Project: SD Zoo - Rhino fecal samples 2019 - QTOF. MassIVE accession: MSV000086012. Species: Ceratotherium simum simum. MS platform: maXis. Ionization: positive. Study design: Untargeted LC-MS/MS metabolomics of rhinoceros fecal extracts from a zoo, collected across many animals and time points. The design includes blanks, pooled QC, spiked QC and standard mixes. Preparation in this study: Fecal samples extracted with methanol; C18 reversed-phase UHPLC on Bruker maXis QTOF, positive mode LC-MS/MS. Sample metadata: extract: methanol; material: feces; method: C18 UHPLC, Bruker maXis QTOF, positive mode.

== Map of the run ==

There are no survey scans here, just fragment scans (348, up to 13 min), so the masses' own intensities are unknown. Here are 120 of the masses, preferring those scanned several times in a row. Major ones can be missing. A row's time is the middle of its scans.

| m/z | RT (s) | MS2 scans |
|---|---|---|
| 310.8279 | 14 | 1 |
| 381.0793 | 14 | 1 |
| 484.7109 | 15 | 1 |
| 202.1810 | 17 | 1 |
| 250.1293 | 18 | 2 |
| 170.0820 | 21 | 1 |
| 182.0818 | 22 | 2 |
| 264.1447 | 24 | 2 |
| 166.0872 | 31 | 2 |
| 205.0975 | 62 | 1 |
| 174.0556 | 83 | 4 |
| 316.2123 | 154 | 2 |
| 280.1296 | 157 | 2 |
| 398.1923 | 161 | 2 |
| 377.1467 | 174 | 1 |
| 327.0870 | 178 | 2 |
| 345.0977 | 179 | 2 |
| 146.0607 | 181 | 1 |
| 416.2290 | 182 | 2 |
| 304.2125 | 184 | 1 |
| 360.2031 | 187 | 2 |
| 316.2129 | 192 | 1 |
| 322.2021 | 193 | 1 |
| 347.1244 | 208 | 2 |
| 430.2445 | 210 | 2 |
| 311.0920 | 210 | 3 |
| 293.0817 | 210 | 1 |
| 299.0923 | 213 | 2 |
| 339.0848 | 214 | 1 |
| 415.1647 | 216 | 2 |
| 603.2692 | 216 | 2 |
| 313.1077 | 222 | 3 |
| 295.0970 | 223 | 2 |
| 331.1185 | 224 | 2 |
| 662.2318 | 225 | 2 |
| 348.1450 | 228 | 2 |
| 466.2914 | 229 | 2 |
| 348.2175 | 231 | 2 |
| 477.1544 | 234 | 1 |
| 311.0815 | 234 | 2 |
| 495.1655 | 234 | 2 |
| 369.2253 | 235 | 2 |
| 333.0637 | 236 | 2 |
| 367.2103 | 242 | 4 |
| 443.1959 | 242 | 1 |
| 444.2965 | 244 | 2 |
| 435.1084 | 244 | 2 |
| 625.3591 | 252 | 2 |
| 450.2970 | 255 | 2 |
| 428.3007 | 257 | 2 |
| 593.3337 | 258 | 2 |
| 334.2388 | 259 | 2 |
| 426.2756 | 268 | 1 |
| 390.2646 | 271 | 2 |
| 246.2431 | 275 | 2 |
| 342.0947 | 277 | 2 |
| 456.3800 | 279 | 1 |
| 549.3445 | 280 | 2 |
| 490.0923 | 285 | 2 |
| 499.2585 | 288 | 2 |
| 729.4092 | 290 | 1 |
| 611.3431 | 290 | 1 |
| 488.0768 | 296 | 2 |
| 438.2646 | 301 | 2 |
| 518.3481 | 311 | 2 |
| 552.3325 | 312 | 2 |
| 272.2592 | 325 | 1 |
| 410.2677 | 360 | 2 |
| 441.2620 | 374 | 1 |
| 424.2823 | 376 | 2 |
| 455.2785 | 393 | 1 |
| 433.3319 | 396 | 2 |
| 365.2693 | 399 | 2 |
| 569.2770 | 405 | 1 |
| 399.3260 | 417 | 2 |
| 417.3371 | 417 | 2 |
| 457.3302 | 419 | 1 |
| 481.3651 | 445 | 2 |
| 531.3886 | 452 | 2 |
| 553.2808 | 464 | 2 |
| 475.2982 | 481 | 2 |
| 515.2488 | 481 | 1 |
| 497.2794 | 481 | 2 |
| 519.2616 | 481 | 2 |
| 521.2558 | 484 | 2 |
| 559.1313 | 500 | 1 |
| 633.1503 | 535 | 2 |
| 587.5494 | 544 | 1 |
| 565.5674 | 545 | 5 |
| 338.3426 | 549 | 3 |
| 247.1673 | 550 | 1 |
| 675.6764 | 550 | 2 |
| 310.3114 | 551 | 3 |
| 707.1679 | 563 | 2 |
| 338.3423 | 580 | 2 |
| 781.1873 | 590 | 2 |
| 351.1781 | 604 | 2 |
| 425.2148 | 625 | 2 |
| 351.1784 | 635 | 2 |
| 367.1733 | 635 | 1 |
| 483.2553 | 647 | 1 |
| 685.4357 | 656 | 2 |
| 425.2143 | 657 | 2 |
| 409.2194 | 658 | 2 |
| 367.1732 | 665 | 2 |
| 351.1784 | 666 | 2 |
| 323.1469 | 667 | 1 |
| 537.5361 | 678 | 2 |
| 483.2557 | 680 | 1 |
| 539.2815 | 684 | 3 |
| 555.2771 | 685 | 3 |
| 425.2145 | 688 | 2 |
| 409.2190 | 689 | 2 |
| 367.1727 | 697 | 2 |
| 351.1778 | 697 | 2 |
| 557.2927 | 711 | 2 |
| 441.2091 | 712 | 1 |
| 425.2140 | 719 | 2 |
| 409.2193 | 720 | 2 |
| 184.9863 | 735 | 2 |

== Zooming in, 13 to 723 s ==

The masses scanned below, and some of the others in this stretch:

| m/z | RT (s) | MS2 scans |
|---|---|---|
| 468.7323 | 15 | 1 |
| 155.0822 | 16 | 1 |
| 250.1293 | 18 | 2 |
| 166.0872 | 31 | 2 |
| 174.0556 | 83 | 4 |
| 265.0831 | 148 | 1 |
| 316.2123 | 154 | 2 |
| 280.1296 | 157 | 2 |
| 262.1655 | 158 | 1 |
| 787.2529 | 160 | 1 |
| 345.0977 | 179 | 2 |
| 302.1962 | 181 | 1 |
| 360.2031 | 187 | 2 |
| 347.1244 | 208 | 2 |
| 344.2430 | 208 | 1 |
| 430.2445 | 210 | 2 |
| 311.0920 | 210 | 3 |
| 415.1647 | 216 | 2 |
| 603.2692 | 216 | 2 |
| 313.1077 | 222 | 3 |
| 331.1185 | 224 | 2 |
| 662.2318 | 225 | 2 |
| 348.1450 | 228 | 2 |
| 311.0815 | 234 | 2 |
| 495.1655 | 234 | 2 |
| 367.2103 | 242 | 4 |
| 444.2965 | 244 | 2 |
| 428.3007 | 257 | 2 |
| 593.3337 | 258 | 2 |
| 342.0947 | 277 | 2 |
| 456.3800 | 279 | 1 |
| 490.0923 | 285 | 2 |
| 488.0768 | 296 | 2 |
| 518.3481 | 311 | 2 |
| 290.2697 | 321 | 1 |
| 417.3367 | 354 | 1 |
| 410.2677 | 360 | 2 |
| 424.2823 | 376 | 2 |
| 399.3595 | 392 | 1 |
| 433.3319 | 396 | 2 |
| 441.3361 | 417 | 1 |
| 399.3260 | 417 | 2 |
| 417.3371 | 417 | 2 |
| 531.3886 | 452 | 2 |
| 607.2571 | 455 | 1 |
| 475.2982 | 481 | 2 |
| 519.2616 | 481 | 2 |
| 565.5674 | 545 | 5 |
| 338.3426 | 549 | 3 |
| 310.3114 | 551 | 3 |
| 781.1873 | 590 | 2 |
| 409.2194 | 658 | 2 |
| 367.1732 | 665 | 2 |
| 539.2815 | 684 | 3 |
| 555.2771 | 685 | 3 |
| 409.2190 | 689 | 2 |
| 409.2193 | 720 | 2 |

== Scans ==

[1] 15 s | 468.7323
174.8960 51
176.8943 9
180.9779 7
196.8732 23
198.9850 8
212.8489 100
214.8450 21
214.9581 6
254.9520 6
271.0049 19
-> Reads as inorganic or metal-containing ion. Estimated probability 0.80.

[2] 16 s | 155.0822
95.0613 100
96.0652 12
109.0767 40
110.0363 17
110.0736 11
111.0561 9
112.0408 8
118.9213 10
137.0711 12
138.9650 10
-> Ion C7H11N2O2+, likely [M+H]+ of C7H10N2O2; structure open. Estimated probability 0.97.
Peak formulas, by exact mass: 137.0711: C7H9N2O+ loss of H2O | 112.0408: C5H6NO2+ loss of C2H5N | 111.0561: C5H7N2O+ loss of C2H4O | 109.0767: C6H9N2+ loss of CH2O2 | 95.0613: C5H7N2+ loss of C2H4O2

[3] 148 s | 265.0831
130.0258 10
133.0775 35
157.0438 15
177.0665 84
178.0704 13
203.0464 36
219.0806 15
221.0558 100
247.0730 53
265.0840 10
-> Ion C12H13N2O5+, likely [M+H]+ of C12H12N2O5; structure open. Estimated probability 0.98.
Candidates for C12H12N2O5 [M+H]+, with the chance of each: 0.45 temodox, Cc1c(C(=O)OCCO)[n+]([O-])c2ccccc2[n+]1[O-] | 0.55 other
Peak formulas, by exact mass: 265.0840: C12H13N2O5+ precursor | 247.0730: C12H11N2O4+ loss of H2O | 221.0558: C10H9N2O4+ loss of C2H4O | 203.0464: C10H7N2O3+ loss of C2H6O2 | 177.0665: C9H9N2O2+ loss of C3H4O3 | 133.0775: C8H9N2+

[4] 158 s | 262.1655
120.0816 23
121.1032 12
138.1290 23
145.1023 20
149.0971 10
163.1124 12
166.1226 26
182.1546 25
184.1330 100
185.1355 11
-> Ion C12H24NO5+, likely [M+H]+ of C12H23NO5; structure open. Estimated probability 0.97.
Peak formulas, by exact mass: 184.1330: C10H18NO2+ loss of C2H6O3 | 182.1546: C11H20NO+ loss of CH4O4 | 166.1226: C10H16NO+ | 163.1124: C11H15O+ | 149.0971: C10H13O+ | 145.1023: C11H13+ | 138.1290: C9H16N+ | 121.1032: C9H13+ | 120.0816: C8H10N+

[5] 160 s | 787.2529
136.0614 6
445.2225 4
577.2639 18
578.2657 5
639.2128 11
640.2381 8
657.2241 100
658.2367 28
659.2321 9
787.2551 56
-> Tentative composition C31H44N6O16P+. Estimated probability 0.86. Likely class: Organooxygen compounds.

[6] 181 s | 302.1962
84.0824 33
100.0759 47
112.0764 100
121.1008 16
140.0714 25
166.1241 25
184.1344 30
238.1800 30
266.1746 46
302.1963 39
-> The ion is C15H28NO5+. Estimated probability 0.92.
Peak formulas, by exact mass: 302.1963: C15H28NO5+ precursor | 266.1746: C15H24NO3+ loss of 2 H2O | 238.1800: C14H24NO2+ loss of CH2O2 + H2O | 184.1344: C10H18NO2+ | 166.1241: C10H16NO+ | 140.0714: C7H10NO2+ | 121.1008: C9H13+ | 112.0764: C6H10NO+ | 100.0759: C5H10NO+ | 84.0824: C5H10N+

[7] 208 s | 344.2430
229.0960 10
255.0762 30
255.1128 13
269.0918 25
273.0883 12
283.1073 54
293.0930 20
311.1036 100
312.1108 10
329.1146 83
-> Tentative composition C18H34NO5+. A better scan would help confirm this. Some main peaks are unassigned, so the spectrum may be mixed.

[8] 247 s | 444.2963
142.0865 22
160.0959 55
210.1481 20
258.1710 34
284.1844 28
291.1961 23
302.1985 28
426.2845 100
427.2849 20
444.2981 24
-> The ion is C23H42NO7+. Estimated probability 0.97.
Peak formulas, by exact mass: 444.2981: C23H42NO7+ precursor | 426.2845: C23H40NO6+ loss of H2O | 302.1985: C15H28NO5+ | 258.1710: C13H24NO4+ | 142.0865: C7H12NO2+

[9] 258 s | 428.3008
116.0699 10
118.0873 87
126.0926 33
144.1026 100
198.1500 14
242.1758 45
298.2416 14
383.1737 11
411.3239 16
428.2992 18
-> Tentative composition C23H42NO6+. Estimated probability 0.77.
Peak formulas, by exact mass: 428.2992: C23H42NO6+ precursor | 298.2416: C17H32NO3+ | 242.1758: C13H24NO3+ | 198.1500: C11H20NO2+ | 144.1026: C7H14NO2+ | 126.0926: C7H12NO+ | 118.0873: C5H12NO2+ | 116.0699: C5H10NO2+

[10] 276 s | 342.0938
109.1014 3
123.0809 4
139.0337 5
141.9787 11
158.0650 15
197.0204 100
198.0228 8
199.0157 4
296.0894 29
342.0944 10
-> Ion C14H20N3O3S2+, likely [M+H]+ of C14H19N3O3S2; structure open. Estimated probability 0.94.
Candidates for C14H19N3O3S2 [M+H]+, with the chance of each: 0.11 CCc1nc(C2=NC(C(=O)NC(C(=O)O)C(C)C)CS2)cs1 (in silico) | 0.89 other
Peak formulas, by exact mass: 342.0944: C14H20N3O3S2+ precursor | 296.0894: C13H18N3OS2+ loss of CH2O2 | 197.0204: C8H9N2S2+ | 158.0650: C7H12NOS+ | 141.9787: C5H4NS2+ | 139.0337: C6H7N2S+ | 123.0809: C8H11O+

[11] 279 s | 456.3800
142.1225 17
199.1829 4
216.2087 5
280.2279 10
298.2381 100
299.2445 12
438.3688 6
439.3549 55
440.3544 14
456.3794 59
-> Ion C25H50N3O4+, likely [M+H]+ of C25H49N3O4; structure open. Estimated probability 0.84.
Peak formulas, by exact mass: 456.3794: C25H50N3O4+ precursor | 440.3544: C24H46N3O4+ loss of CH4 | 439.3549: C25H47N2O4+ loss of NH3 | 438.3688: C25H48N3O3+ loss of H2O | 298.2381: C17H32NO3+ | 280.2279: C17H30NO2+ | 216.2087: C11H26N3O+ | 199.1829: C11H23N2O+ | 142.1225: C8H16NO+

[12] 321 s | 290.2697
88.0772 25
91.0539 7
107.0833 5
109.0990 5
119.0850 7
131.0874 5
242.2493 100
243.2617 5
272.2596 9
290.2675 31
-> Tentative composition C16H36NO3+. Estimated probability 0.50.
Candidates for C16H36NO3 [M]+, with the chance of each: 0.43 dodecyl-hydroxy-bis(2-hydroxyethyl)azanium, CCCCCCCCCCCC[N+](O)(CCO)CCO | 0.57 other
Peak formulas, by exact mass: 290.2675: C16H36NO3+ precursor | 272.2596: C16H34NO2+ loss of H2O | 242.2493: C15H32NO+ loss of CH4O2 | 119.0850: C9H11+ | 91.0539: C7H7+ | 88.0772: C4H10NO+

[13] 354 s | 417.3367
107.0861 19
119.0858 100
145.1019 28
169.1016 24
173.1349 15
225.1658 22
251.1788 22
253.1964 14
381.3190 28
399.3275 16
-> The ion is C27H45O3+. Estimated probability 1.00.
Peak formulas, by exact mass: 399.3275: C27H43O2+ loss of H2O | 381.3190: C27H41O+ loss of 2 H2O | 225.1658: C17H21+ | 173.1349: C13H17+ | 169.1016: C13H13+ | 145.1019: C11H13+ | 119.0858: C9H11+ | 107.0861: C8H11+

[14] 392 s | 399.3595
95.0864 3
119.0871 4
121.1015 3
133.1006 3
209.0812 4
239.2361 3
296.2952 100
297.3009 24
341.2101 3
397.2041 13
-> [M+H]+ of C23H46N2O3; probably pendecamaine, CCCCCCCCCCCCCCCC(=O)NCCC[N+](C)(C)CC(=O)[O-] or a near isomer. Estimated probability 0.78.
Peak formulas, by exact mass: 296.2952: C19H38NO+

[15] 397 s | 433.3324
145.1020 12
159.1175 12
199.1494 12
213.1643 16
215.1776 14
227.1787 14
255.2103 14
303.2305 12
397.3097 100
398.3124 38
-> [M+H-H2O]+, C27H46O5, CC(CCCC(C)C1CCC2C3C(O)CC4CC(O)CCC4(C)C3CC(O)C12C)C(=O)O, trihydroxycholestanoic acid [level 2].
Peak formulas, by exact mass: 397.3097: C27H41O2+ loss of 2 H2O | 255.2103: C19H27+ | 213.1643: C16H21+ | 199.1494: C15H19+ | 159.1175: C12H15+ | 145.1020: C11H13+

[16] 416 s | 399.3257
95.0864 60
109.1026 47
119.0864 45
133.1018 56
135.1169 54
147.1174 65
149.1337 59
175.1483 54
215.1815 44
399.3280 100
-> The ion is C27H43O2+. Estimated probability 0.97. Likely class: Steroids and steroid derivatives.
Peak formulas, by exact mass: 399.3280: C27H43O2+ precursor | 215.1815: C16H23+ | 175.1483: C13H19+ | 149.1337: C11H17+ | 147.1174: C11H15+ | 135.1169: C10H15+ | 133.1018: C10H13+ | 119.0864: C9H11+ | 109.1026: C8H13+ | 95.0864: C7H11+

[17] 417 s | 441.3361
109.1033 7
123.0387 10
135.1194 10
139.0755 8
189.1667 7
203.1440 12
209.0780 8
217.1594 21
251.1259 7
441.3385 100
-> The ion is C29H45O3+. A better scan would help confirm this.

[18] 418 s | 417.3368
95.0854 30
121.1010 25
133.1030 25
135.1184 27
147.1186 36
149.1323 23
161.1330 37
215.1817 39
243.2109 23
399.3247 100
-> The ion is C27H45O3+. Estimated probability 1.00. Likely class: Steroids and steroid derivatives.
Peak formulas, by exact mass: 399.3247: C27H43O2+ loss of H2O | 243.2109: C18H27+ | 215.1817: C16H23+ | 161.1330: C12H17+ | 149.1323: C11H17+ | 147.1186: C11H15+ | 135.1184: C10H15+ | 133.1030: C10H13+ | 121.1010: C9H13+ | 95.0854: C7H11+

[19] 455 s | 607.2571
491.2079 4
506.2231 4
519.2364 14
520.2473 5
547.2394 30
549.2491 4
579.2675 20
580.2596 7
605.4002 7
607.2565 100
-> Tentative composition C35H35N4O6+. Estimated probability 0.55.
Peak formulas, by exact mass: 607.2565: C35H35N4O6+ precursor | 579.2675: C34H35N4O5+ loss of CO | 549.2491: C33H33N4O4+ loss of C2H2O2 | 547.2394: C33H31N4O4+ loss of C2H4O2

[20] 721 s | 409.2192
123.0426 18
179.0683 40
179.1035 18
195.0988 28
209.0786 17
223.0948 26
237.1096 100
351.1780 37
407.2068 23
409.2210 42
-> Tentative composition C20H34NaO7+. A better scan would help confirm this. Estimated probability 0.72.
Peak formulas, by exact mass: 409.2210: C20H34NaO7+ precursor | 351.1780: C17H28NaO6+ loss of C3H6O | 237.1096: C11H18NaO4+ | 223.0948: C10H16NaO4+ | 209.0786: C9H14NaO4+ | 195.0988: C9H16NaO3+ | 179.0683: C8H12NaO3+ | 123.0426: C5H8NaO2+

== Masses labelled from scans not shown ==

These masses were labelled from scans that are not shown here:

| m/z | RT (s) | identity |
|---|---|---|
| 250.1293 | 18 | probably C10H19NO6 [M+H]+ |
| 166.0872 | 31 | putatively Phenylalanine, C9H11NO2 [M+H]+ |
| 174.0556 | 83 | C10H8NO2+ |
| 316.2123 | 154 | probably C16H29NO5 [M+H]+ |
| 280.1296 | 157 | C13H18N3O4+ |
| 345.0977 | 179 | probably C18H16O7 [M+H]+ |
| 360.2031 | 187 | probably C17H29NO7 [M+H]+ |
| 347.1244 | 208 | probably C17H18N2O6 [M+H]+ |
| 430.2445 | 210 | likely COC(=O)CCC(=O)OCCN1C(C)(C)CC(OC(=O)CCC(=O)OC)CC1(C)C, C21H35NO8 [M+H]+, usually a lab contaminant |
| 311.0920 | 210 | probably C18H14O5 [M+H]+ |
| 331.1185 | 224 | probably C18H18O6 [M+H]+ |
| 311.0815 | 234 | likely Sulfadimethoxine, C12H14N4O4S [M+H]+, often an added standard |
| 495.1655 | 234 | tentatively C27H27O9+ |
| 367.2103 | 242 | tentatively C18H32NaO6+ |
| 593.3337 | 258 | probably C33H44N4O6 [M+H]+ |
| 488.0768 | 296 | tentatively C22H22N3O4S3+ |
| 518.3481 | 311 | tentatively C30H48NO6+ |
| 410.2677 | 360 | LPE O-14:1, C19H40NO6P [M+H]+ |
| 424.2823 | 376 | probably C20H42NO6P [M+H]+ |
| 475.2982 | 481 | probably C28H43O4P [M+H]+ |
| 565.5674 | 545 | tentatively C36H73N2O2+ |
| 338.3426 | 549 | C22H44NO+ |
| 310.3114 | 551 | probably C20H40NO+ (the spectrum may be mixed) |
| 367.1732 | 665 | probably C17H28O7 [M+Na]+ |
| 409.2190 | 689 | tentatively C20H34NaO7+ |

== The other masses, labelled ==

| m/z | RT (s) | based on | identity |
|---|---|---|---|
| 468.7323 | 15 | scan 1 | probably an inorganic or metal-containing ion |
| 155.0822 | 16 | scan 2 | probably C7H10N2O2 [M+H]+ |
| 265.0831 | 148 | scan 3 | probably C12H12N2O5 [M+H]+ |
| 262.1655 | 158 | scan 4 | probably C12H23NO5 [M+H]+ |
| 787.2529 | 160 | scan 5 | tentatively C31H44N6O16P+ |
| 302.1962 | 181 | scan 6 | C15H28NO5+ |
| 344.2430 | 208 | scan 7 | tentatively C18H34NO5+ (the spectrum may be mixed) |
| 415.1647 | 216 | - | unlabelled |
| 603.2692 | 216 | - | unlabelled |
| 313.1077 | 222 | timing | probably [M+H-H2O]+ of the molecule that gives 331.1185 (C18H18O6) |
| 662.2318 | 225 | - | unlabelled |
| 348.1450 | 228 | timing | probably [M+NH4]+ of the molecule that gives 331.1185 (C18H18O6) |
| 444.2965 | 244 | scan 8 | C23H42NO7+ |
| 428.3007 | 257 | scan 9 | tentatively C23H42NO6+ |
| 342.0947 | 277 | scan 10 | probably C14H19N3O3S2 [M+H]+ |
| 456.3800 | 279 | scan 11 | probably C25H49N3O4 [M+H]+ |
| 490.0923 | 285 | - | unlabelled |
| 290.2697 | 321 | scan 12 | tentatively C16H36NO3+ |
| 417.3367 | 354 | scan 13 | C27H45O3+ |
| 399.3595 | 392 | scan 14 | likely pendecamaine or an isomer, C23H46N2O3 [M+H]+, usually a lab contaminant |
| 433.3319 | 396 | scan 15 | putatively trihydroxycholestanoic acid, C27H46O5 [M+H-H2O]+ |
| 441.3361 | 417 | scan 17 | probably C29H45O3+ |
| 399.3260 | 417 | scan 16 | C27H43O2+ |
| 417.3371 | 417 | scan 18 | C27H45O3+ |
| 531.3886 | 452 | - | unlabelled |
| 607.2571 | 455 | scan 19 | tentatively C35H35N4O6+ |
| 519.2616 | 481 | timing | probably [M+2Na-H]+ of the molecule that gives 475.2982 (C28H43O4P) |
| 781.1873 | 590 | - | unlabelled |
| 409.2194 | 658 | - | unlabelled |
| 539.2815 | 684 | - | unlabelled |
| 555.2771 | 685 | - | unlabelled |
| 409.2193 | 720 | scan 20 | tentatively C20H34NaO7+ |

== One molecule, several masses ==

- At 224 s, 3 masses probably come from one molecule, C18H18O6: 331.1185 [M+H]+, 348.1450 [M+NH4]+ and 313.1077 [M+H-H2O]+.
- At 481 s, 2 masses probably come from one molecule, C28H43O4P: 475.2982 [M+H]+ and 519.2616 [M+2Na-H]+.